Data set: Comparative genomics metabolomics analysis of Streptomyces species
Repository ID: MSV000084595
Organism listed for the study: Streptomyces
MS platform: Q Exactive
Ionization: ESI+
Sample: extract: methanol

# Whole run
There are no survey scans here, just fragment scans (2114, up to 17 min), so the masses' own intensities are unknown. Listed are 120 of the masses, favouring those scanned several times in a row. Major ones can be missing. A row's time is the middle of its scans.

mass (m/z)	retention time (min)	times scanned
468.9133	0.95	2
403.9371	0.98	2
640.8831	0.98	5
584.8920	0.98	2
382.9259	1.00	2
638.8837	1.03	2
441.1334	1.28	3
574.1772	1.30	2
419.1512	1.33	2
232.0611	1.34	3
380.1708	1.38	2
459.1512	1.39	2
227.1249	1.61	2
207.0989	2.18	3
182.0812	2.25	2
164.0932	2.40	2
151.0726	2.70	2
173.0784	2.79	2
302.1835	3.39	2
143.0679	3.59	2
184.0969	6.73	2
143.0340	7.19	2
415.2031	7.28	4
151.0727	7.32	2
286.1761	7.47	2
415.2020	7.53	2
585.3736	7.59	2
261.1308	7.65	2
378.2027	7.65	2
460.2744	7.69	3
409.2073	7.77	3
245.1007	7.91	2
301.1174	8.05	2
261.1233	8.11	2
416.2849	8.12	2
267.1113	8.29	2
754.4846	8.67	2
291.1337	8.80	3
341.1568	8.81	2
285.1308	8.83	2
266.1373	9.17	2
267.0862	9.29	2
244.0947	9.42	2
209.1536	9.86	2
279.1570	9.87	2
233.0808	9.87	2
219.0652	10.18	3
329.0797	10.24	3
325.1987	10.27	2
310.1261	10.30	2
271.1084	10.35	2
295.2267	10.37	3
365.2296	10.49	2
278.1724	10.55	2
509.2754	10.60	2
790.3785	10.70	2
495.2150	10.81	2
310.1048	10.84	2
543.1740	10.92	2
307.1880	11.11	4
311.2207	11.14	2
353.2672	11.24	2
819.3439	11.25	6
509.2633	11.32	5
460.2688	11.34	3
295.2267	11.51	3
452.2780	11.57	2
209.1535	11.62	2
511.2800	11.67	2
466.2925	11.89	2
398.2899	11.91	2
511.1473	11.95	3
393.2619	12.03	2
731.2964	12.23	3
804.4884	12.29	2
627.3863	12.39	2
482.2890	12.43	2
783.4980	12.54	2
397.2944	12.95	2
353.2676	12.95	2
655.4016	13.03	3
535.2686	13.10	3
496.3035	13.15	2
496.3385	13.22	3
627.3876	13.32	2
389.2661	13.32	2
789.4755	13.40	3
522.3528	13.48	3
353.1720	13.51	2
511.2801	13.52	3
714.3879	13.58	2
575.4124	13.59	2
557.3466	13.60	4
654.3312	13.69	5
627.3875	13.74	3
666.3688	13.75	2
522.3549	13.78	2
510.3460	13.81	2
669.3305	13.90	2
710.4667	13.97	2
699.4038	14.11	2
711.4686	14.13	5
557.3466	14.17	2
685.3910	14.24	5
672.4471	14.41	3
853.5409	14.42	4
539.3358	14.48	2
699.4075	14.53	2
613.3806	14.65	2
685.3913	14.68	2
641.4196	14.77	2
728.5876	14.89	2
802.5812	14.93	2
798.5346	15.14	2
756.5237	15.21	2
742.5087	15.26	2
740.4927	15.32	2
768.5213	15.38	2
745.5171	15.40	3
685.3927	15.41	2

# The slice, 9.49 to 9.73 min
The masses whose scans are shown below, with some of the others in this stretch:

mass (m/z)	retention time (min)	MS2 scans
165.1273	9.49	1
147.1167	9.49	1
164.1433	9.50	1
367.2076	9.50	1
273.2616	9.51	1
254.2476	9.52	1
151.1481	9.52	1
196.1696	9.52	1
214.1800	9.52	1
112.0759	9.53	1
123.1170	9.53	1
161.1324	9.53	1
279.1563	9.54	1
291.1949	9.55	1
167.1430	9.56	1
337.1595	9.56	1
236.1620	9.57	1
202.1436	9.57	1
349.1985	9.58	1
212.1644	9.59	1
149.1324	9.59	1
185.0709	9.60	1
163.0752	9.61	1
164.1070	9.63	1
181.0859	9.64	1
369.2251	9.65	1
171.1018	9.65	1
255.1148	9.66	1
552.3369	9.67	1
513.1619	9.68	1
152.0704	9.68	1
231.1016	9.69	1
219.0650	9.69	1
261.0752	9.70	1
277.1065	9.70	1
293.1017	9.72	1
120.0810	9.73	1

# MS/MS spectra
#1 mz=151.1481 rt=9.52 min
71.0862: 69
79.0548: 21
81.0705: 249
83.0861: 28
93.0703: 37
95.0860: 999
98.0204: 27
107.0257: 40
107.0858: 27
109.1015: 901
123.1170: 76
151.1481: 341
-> The ion is C11H19+.
Peak assignments: 71.0862 C5H11+; 81.0705 C6H9+; 95.0860 C7H11+; 109.1015 C8H13+; 123.1170 C9H15+; 151.1481 precursor

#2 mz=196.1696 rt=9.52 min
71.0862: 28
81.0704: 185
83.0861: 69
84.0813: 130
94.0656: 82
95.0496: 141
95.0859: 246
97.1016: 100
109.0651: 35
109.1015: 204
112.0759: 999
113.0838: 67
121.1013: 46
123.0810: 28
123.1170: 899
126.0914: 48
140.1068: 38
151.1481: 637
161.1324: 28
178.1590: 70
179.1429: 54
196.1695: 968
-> The ion is C12H22NO+.
Peak assignments: 81.0704 C6H9+; 83.0861 C6H11+; 84.0813 C5H10N+; 94.0656 C6H8N+; 95.0496 C6H7O+; 95.0859 C7H11+; 97.1016 C7H13+; 109.1015 C8H13+; 112.0759 C6H10NO+; 121.1013 C9H13+; 123.1170 C9H15+; 126.0914 C7H12NO+; 151.1481 C11H19+; 178.1590 C12H20N+; 179.1429 C12H19O+; 196.1695 precursor

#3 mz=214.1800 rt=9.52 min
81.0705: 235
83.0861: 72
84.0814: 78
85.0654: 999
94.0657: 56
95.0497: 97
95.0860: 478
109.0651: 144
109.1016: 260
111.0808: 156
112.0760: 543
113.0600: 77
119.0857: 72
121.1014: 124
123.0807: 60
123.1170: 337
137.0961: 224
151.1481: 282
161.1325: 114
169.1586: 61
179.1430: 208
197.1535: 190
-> The ion is C12H24NO2+.
Peak assignments: 81.0705 C6H9+; 83.0861 C6H11+; 84.0814 C5H10N+; 85.0654 C5H9O+; 94.0657 C6H8N+; 95.0497 C6H7O+; 95.0860 C7H11+; 109.0651 C7H9O+; 109.1016 C8H13+; 111.0808 C7H11O+; 112.0760 C6H10NO+; 113.0600 C6H9O2+; 119.0857 C9H11+; 121.1014 C9H13+; 123.1170 C9H15+; 137.0961 C9H13O+; 151.1481 C11H19+; 161.1325 C12H17+; 169.1586 C11H21O+; 179.1430 C12H19O+; 197.1535 C12H21O2+

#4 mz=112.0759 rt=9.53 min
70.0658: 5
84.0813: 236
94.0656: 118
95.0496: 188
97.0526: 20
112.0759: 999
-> The ion is C6H10NO+.
Peak assignments: 84.0813 C5H10N+; 94.0656 C6H8N+; 95.0496 C6H7O+; 112.0759 precursor

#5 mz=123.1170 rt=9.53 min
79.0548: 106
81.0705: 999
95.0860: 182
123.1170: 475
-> The ion is C9H15+.
Peak assignments: 79.0548 C6H7+; 81.0705 C6H9+; 95.0860 C7H11+; 123.1170 precursor

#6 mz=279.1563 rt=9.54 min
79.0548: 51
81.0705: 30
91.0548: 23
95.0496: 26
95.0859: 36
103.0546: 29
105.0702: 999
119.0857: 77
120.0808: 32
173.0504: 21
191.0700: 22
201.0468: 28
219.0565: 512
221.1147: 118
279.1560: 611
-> Ion C14H24NaO4+, likely [M+Na]+ of C14H24O4; structure open. This scan alone may not settle the call.
Peak assignments: 79.0548 C6H7+; 105.0702 C8H9+; 119.0857 C9H11+; 221.1147 C11H18NaO3+; 279.1560 precursor

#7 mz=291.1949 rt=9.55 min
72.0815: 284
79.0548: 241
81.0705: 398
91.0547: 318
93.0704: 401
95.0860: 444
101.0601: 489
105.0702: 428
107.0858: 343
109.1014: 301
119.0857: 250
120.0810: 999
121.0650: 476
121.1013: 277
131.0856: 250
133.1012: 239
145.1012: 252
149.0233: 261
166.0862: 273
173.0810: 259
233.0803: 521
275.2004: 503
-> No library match. No formula scored well. Fragments with one fitting formula: 145.1012 C11H13+, 133.1012 C10H13+, 131.0856 C10H11+, 121.1013 C9H13+, 121.0650 C8H9O+, 119.0857 C9H11+, 109.1014 C8H13+, 107.0858 C8H11+, 105.0702 C8H9+, 101.0601 C5H9O2+, 95.0860 C7H11+, 93.0704 C7H9+, 91.0547 C7H7+, 81.0705 C6H9+, 79.0548 C6H7+, 72.0815 C4H10N+. Possible markers: 91.0547 (benzyl or tropylium).

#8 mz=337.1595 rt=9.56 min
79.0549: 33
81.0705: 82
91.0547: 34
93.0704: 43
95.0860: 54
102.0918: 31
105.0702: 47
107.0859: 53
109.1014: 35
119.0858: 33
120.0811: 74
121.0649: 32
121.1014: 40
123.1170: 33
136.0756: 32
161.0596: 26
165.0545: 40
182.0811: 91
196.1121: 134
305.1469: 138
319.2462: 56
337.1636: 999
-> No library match. No formula scored well. Fragments with one fitting formula: 136.0756 C8H10NO+, 123.1170 C9H15+, 121.1014 C9H13+, 121.0649 C8H9O+, 120.0811 C8H10N+, 119.0858 C9H11+, 109.1014 C8H13+, 107.0859 C8H11+, 105.0702 C8H9+, 102.0918 C5H12NO+, 95.0860 C7H11+, 93.0704 C7H9+, 91.0547 C7H7+, 81.0705 C6H9+, 79.0549 C6H7+. Possible markers: 136.0756 (tyrosine immonium), 120.0811 (phenylalanine immonium), 91.0547 (benzyl or tropylium).

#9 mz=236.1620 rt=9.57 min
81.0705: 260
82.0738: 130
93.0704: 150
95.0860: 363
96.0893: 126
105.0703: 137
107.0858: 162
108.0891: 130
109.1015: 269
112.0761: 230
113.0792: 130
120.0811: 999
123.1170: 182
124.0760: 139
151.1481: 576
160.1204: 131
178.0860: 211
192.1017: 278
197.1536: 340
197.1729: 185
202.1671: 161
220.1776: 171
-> Ion C12H23NNaO2+, likely [M+Na]+ of C12H23NO2; structure open. This ion alone may not settle the call.
Peak assignments: 81.0705 C6H9+; 93.0704 C7H9+; 95.0860 C7H11+; 105.0703 C8H9+; 107.0858 C8H11+; 109.1015 C8H13+; 112.0761 C6H10NO+; 120.0811 C8H10N+; 123.1170 C9H15+; 124.0760 C7H10NO+; 151.1481 C11H19+; 197.1536 C12H21O2+

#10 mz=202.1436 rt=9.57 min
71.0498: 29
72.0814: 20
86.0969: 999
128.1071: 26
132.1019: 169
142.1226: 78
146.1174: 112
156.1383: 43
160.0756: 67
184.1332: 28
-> Ion C10H20NO3+, likely [M+H]+ of C10H19NO3; structure open. Likely class: Carboxylic acids and derivatives.
Peak assignments: 86.0969 C5H12N+; 132.1019 C6H14NO2+; 142.1226 C8H16NO+; 146.1174 C7H16NO2+; 156.1383 C9H18NO+

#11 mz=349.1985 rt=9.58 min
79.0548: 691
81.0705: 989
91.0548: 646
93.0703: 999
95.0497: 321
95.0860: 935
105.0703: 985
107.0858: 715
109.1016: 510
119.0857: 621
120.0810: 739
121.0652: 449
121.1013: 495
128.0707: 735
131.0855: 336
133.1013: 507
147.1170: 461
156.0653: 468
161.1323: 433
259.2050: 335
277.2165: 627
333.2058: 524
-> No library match. No formula scored well. Fragments with one fitting formula: 161.1323 C12H17+, 147.1170 C11H15+, 133.1013 C10H13+, 131.0855 C10H11+, 128.0707 C6H10NO2+, 121.1013 C9H13+, 121.0652 C8H9O+, 120.0810 C8H10N+, 119.0857 C9H11+, 109.1016 C8H13+, 107.0858 C8H11+, 105.0703 C8H9+, 95.0860 C7H11+, 95.0497 C6H7O+, 93.0703 C7H9+, 91.0548 C7H7+, 81.0705 C6H9+, 79.0548 C6H7+. Possible markers: 120.0810 (phenylalanine immonium), 91.0548 (benzyl or tropylium).

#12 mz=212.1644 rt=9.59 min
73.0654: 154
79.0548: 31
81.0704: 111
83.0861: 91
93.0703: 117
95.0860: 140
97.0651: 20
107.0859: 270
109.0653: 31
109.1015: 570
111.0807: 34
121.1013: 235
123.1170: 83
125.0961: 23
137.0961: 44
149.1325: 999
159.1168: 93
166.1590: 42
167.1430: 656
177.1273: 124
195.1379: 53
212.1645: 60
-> The ion is C12H22NO2+.
Peak assignments: 73.0654 C4H9O+; 81.0704 C6H9+; 83.0861 C6H11+; 93.0703 C7H9+; 95.0860 C7H11+; 107.0859 C8H11+; 109.1015 C8H13+; 121.1013 C9H13+; 123.1170 C9H15+; 137.0961 C9H13O+; 149.1325 C11H17+; 159.1168 C12H15+; 166.1590 C11H20N+; 167.1430 C11H19O+; 177.1273 C12H17O+; 195.1379 C12H19O2+; 212.1645 precursor

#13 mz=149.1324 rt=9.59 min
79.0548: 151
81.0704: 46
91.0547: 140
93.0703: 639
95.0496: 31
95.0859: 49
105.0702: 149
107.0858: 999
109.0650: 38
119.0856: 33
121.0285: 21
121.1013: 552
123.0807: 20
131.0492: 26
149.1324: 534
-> The ion is C11H17+.
Peak assignments: 79.0548 C6H7+; 81.0704 C6H9+; 91.0547 C7H7+; 93.0703 C7H9+; 95.0859 C7H11+; 105.0702 C8H9+; 107.0858 C8H11+; 121.1013 C9H13+; 149.1324 precursor

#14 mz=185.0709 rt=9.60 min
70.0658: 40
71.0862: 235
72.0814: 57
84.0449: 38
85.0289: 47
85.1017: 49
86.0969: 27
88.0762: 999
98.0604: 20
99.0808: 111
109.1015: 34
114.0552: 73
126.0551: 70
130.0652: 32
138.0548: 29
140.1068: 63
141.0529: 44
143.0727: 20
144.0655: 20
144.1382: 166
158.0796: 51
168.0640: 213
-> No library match. No formula scored well. Fragments with one fitting formula: 88.0762 C4H10NO+, 72.0814 C4H10N+.

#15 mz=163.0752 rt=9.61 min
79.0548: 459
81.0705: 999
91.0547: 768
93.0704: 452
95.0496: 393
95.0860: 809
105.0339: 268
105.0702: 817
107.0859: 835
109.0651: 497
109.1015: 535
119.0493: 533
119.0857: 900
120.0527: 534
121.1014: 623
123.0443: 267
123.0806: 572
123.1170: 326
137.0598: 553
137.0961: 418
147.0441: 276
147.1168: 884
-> The ion is C10H11O2+.
Peak assignments: 79.0548 C6H7+; 81.0705 C6H9+; 91.0547 C7H7+; 93.0704 C7H9+; 95.0496 C6H7O+; 105.0339 C7H5O+; 105.0702 C8H9+; 107.0859 C8H11+; 109.0651 C7H9O+; 119.0493 C8H7O+; 119.0857 C9H11+; 123.0443 C7H7O2+; 137.0598 C8H9O2+; 147.0441 C9H7O2+

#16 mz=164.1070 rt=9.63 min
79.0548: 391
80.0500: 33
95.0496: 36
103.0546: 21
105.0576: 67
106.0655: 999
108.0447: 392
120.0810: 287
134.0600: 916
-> The ion is C10H14NO+.
Peak assignments: 79.0548 C6H7+; 106.0655 C7H8N+; 108.0447 C6H6NO+; 120.0810 C8H10N+; 134.0600 C8H8NO+

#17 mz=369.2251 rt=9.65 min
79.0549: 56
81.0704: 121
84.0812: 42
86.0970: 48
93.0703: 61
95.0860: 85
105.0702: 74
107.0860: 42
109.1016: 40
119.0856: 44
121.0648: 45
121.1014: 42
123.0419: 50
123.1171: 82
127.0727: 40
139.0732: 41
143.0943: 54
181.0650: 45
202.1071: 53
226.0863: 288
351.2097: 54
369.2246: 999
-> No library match. No formula scored well. Fragments with one fitting formula: 123.1171 C9H15+, 121.1014 C9H13+, 121.0648 C8H9O+, 119.0856 C9H11+, 109.1016 C8H13+, 107.0860 C8H11+, 105.0702 C8H9+, 95.0860 C7H11+, 93.0703 C7H9+, 86.0970 C5H12N+, 84.0812 C5H10N+, 81.0704 C6H9+, 79.0549 C6H7+. Possible markers: 86.0970 (leucine or isoleucine immonium).

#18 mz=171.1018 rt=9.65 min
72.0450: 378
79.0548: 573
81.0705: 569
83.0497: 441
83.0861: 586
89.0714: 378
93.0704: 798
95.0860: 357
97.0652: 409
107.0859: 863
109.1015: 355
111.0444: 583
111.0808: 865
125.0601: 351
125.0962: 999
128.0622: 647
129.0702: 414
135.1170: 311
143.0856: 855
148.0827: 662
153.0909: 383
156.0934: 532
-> Ion C9H15O3+, likely [M+H]+ of C9H14O3; structure open.
Peak assignments: 79.0548 C6H7+; 81.0705 C6H9+; 83.0497 C5H7O+; 83.0861 C6H11+; 93.0704 C7H9+; 95.0860 C7H11+; 97.0652 C6H9O+; 107.0859 C8H11+; 109.1015 C8H13+; 111.0444 C6H7O2+; 111.0808 C7H11O+; 125.0601 C7H9O2+; 125.0962 C8H13O+; 153.0909 C9H13O2+

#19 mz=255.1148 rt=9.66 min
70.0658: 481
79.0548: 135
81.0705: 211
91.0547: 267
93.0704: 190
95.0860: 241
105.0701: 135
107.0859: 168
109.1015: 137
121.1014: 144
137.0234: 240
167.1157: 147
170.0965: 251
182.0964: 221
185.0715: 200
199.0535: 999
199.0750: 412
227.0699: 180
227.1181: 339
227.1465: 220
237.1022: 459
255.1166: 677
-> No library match. No formula scored well. Losses from the precursor: C4H8 to 199.0535. Fragments with one fitting formula: 170.0965 C12H12N+, 121.1014 C9H13+, 109.1015 C8H13+, 107.0859 C8H11+, 105.0701 C8H9+, 95.0860 C7H11+, 93.0704 C7H9+, 91.0547 C7H7+, 81.0705 C6H9+, 79.0548 C6H7+, 70.0658 C4H8N+. Possible markers: 91.0547 (benzyl or tropylium), 70.0658 (proline immonium).

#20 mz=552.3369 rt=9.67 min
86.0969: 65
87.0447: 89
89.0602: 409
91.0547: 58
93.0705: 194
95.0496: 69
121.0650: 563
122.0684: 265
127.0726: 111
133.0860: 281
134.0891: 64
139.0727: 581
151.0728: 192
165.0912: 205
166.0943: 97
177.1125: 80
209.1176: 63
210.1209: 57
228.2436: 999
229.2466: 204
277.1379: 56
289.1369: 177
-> The ion is C26H50NO11+. This scan alone may not settle the call.

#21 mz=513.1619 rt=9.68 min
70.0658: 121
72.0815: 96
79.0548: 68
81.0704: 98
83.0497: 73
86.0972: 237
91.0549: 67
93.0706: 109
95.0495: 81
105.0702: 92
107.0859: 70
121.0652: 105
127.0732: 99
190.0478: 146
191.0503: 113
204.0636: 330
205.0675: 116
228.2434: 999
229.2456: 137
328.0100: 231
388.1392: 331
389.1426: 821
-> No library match. No formula scored well. Fragments with one fitting formula: 121.0652 C8H9O+, 107.0859 C8H11+, 105.0702 C8H9+, 95.0495 C6H7O+, 93.0706 C7H9+, 91.0549 C7H7+, 86.0972 C5H12N+, 83.0497 C5H7O+, 81.0704 C6H9+, 79.0548 C6H7+, 72.0815 C4H10N+, 70.0658 C4H8N+. Possible markers: 86.0972 (leucine or isoleucine immonium).

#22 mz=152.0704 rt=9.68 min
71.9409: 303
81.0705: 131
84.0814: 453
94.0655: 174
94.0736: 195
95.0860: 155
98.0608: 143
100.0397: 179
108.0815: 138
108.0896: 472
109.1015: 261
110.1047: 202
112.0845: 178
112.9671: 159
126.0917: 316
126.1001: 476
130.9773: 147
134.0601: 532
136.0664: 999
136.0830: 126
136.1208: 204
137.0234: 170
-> Tentative composition C8H10NO2+. Much of the strong signal is not assigned to this ion.

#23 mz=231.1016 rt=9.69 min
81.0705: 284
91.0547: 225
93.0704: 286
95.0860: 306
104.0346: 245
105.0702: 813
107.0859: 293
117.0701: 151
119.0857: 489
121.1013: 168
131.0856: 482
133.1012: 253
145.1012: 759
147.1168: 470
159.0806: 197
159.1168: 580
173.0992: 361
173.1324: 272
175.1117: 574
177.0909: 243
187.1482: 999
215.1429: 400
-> Tentative composition C14H15O3+.
Peak assignments: 81.0705 C6H9+; 91.0547 C7H7+; 93.0704 C7H9+; 95.0860 C7H11+; 105.0702 C8H9+; 107.0859 C8H11+; 117.0701 C9H9+; 119.0857 C9H11+; 131.0856 C10H11+; 133.1012 C10H13+; 145.1012 C11H13+; 147.1168 C11H15+; 159.0806 C11H11O+; 159.1168 C12H15+; 175.1117 C12H15O+; 177.0909 C11H13O2+

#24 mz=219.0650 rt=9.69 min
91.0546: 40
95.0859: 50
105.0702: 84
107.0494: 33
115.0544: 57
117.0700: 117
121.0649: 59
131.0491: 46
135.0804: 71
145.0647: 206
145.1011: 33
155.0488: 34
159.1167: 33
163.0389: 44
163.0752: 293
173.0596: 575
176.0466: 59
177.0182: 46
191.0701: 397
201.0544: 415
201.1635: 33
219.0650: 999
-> The ion is C12H11O4+.
Peak assignments: 91.0546 C7H7+; 105.0702 C8H9+; 107.0494 C7H7O+; 115.0544 C9H7+; 117.0700 C9H9+; 121.0649 C8H9O+; 131.0491 C9H7O+; 135.0804 C9H11O+; 145.0647 C10H9O+; 155.0488 C11H7O+; 163.0389 C9H7O3+; 163.0752 C10H11O2+; 173.0596 C11H9O2+; 176.0466 C10H8O3+•; 177.0182 C9H5O4+; 191.0701 C11H11O3+; 201.0544 C12H9O3+; 219.0650 precursor

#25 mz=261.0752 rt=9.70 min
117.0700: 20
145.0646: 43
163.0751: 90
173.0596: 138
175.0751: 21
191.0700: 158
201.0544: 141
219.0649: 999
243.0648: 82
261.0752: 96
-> The ion is C14H13O5+.
Peak assignments: 145.0646 C10H9O+; 163.0751 C10H11O2+; 173.0596 C11H9O2+; 191.0700 C11H11O3+; 201.0544 C12H9O3+; 219.0649 C12H11O4+; 261.0752 precursor

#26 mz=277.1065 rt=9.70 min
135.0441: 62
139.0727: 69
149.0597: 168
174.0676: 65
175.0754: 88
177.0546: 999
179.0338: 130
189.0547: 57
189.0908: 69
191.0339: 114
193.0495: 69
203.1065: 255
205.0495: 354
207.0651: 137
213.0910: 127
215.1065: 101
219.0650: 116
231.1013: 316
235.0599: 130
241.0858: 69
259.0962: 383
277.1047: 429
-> Ion C15H17O5+, likely [M+H]+ of C15H16O5; structure open.
Peak assignments: 135.0441 C8H7O2+; 149.0597 C9H9O2+; 175.0754 C11H11O2+; 177.0546 C10H9O3+; 179.0338 C9H7O4+; 189.0547 C11H9O3+; 189.0908 C12H13O2+; 191.0339 C10H7O4+; 193.0495 C10H9O4+; 203.1065 C13H15O2+; 205.0495 C11H9O4+; 207.0651 C11H11O4+; 213.0910 C14H13O2+; 215.1065 C14H15O2+; 219.0650 C12H11O4+; 231.1013 C14H15O3+; 235.0599 C12H11O5+; 241.0858 C15H13O3+; 259.0962 C15H15O4+; 277.1047 precursor

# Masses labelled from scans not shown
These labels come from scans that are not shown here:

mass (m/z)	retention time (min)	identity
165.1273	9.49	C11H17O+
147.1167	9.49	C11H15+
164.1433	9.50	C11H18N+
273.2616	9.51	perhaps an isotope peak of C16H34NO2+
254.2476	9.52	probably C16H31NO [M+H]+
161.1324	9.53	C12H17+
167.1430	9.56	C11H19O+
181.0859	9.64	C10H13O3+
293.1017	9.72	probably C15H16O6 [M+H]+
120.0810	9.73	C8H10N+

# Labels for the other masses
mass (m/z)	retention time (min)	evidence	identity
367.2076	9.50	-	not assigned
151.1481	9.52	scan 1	C11H19+
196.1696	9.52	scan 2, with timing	probably [M+H-H2O]+ of the molecule that gives 236.1620 (C12H23NO2)
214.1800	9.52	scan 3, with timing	probably [M+H]+ of the molecule that gives 236.1620 (C12H23NO2)
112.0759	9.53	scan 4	C6H10NO+
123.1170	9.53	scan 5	C9H15+
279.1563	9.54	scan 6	probably C14H24O4 [M+Na]+
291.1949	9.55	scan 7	not assigned
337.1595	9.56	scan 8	not assigned
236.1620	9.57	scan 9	probably C12H23NO2 [M+Na]+
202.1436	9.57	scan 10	probably C10H19NO3 [M+H]+
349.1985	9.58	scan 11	not assigned
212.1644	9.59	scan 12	C12H22NO2+
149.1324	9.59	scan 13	C11H17+
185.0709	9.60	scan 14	not assigned
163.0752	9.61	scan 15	C10H11O2+
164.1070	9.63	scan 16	C10H14NO+
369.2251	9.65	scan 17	not assigned
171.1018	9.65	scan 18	probably C9H14O3 [M+H]+
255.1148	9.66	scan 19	not assigned
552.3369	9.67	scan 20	probably C26H50NO11+
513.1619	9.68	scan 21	not assigned
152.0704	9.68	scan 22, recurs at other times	tentatively C8H10NO2+ (the spectrum may be mixed) (perhaps background, or a peak's tail)
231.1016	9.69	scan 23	tentatively C14H15O3+
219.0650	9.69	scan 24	C12H11O4+
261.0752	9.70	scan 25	C14H13O5+
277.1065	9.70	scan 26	probably C15H16O5 [M+H]+

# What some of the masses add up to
- At 9.57 min, 3 masses probably come from one molecule, C12H23NO2: 236.1620 [M+Na]+, 214.1800 [M+H]+ and 196.1696 [M+H-H2O]+.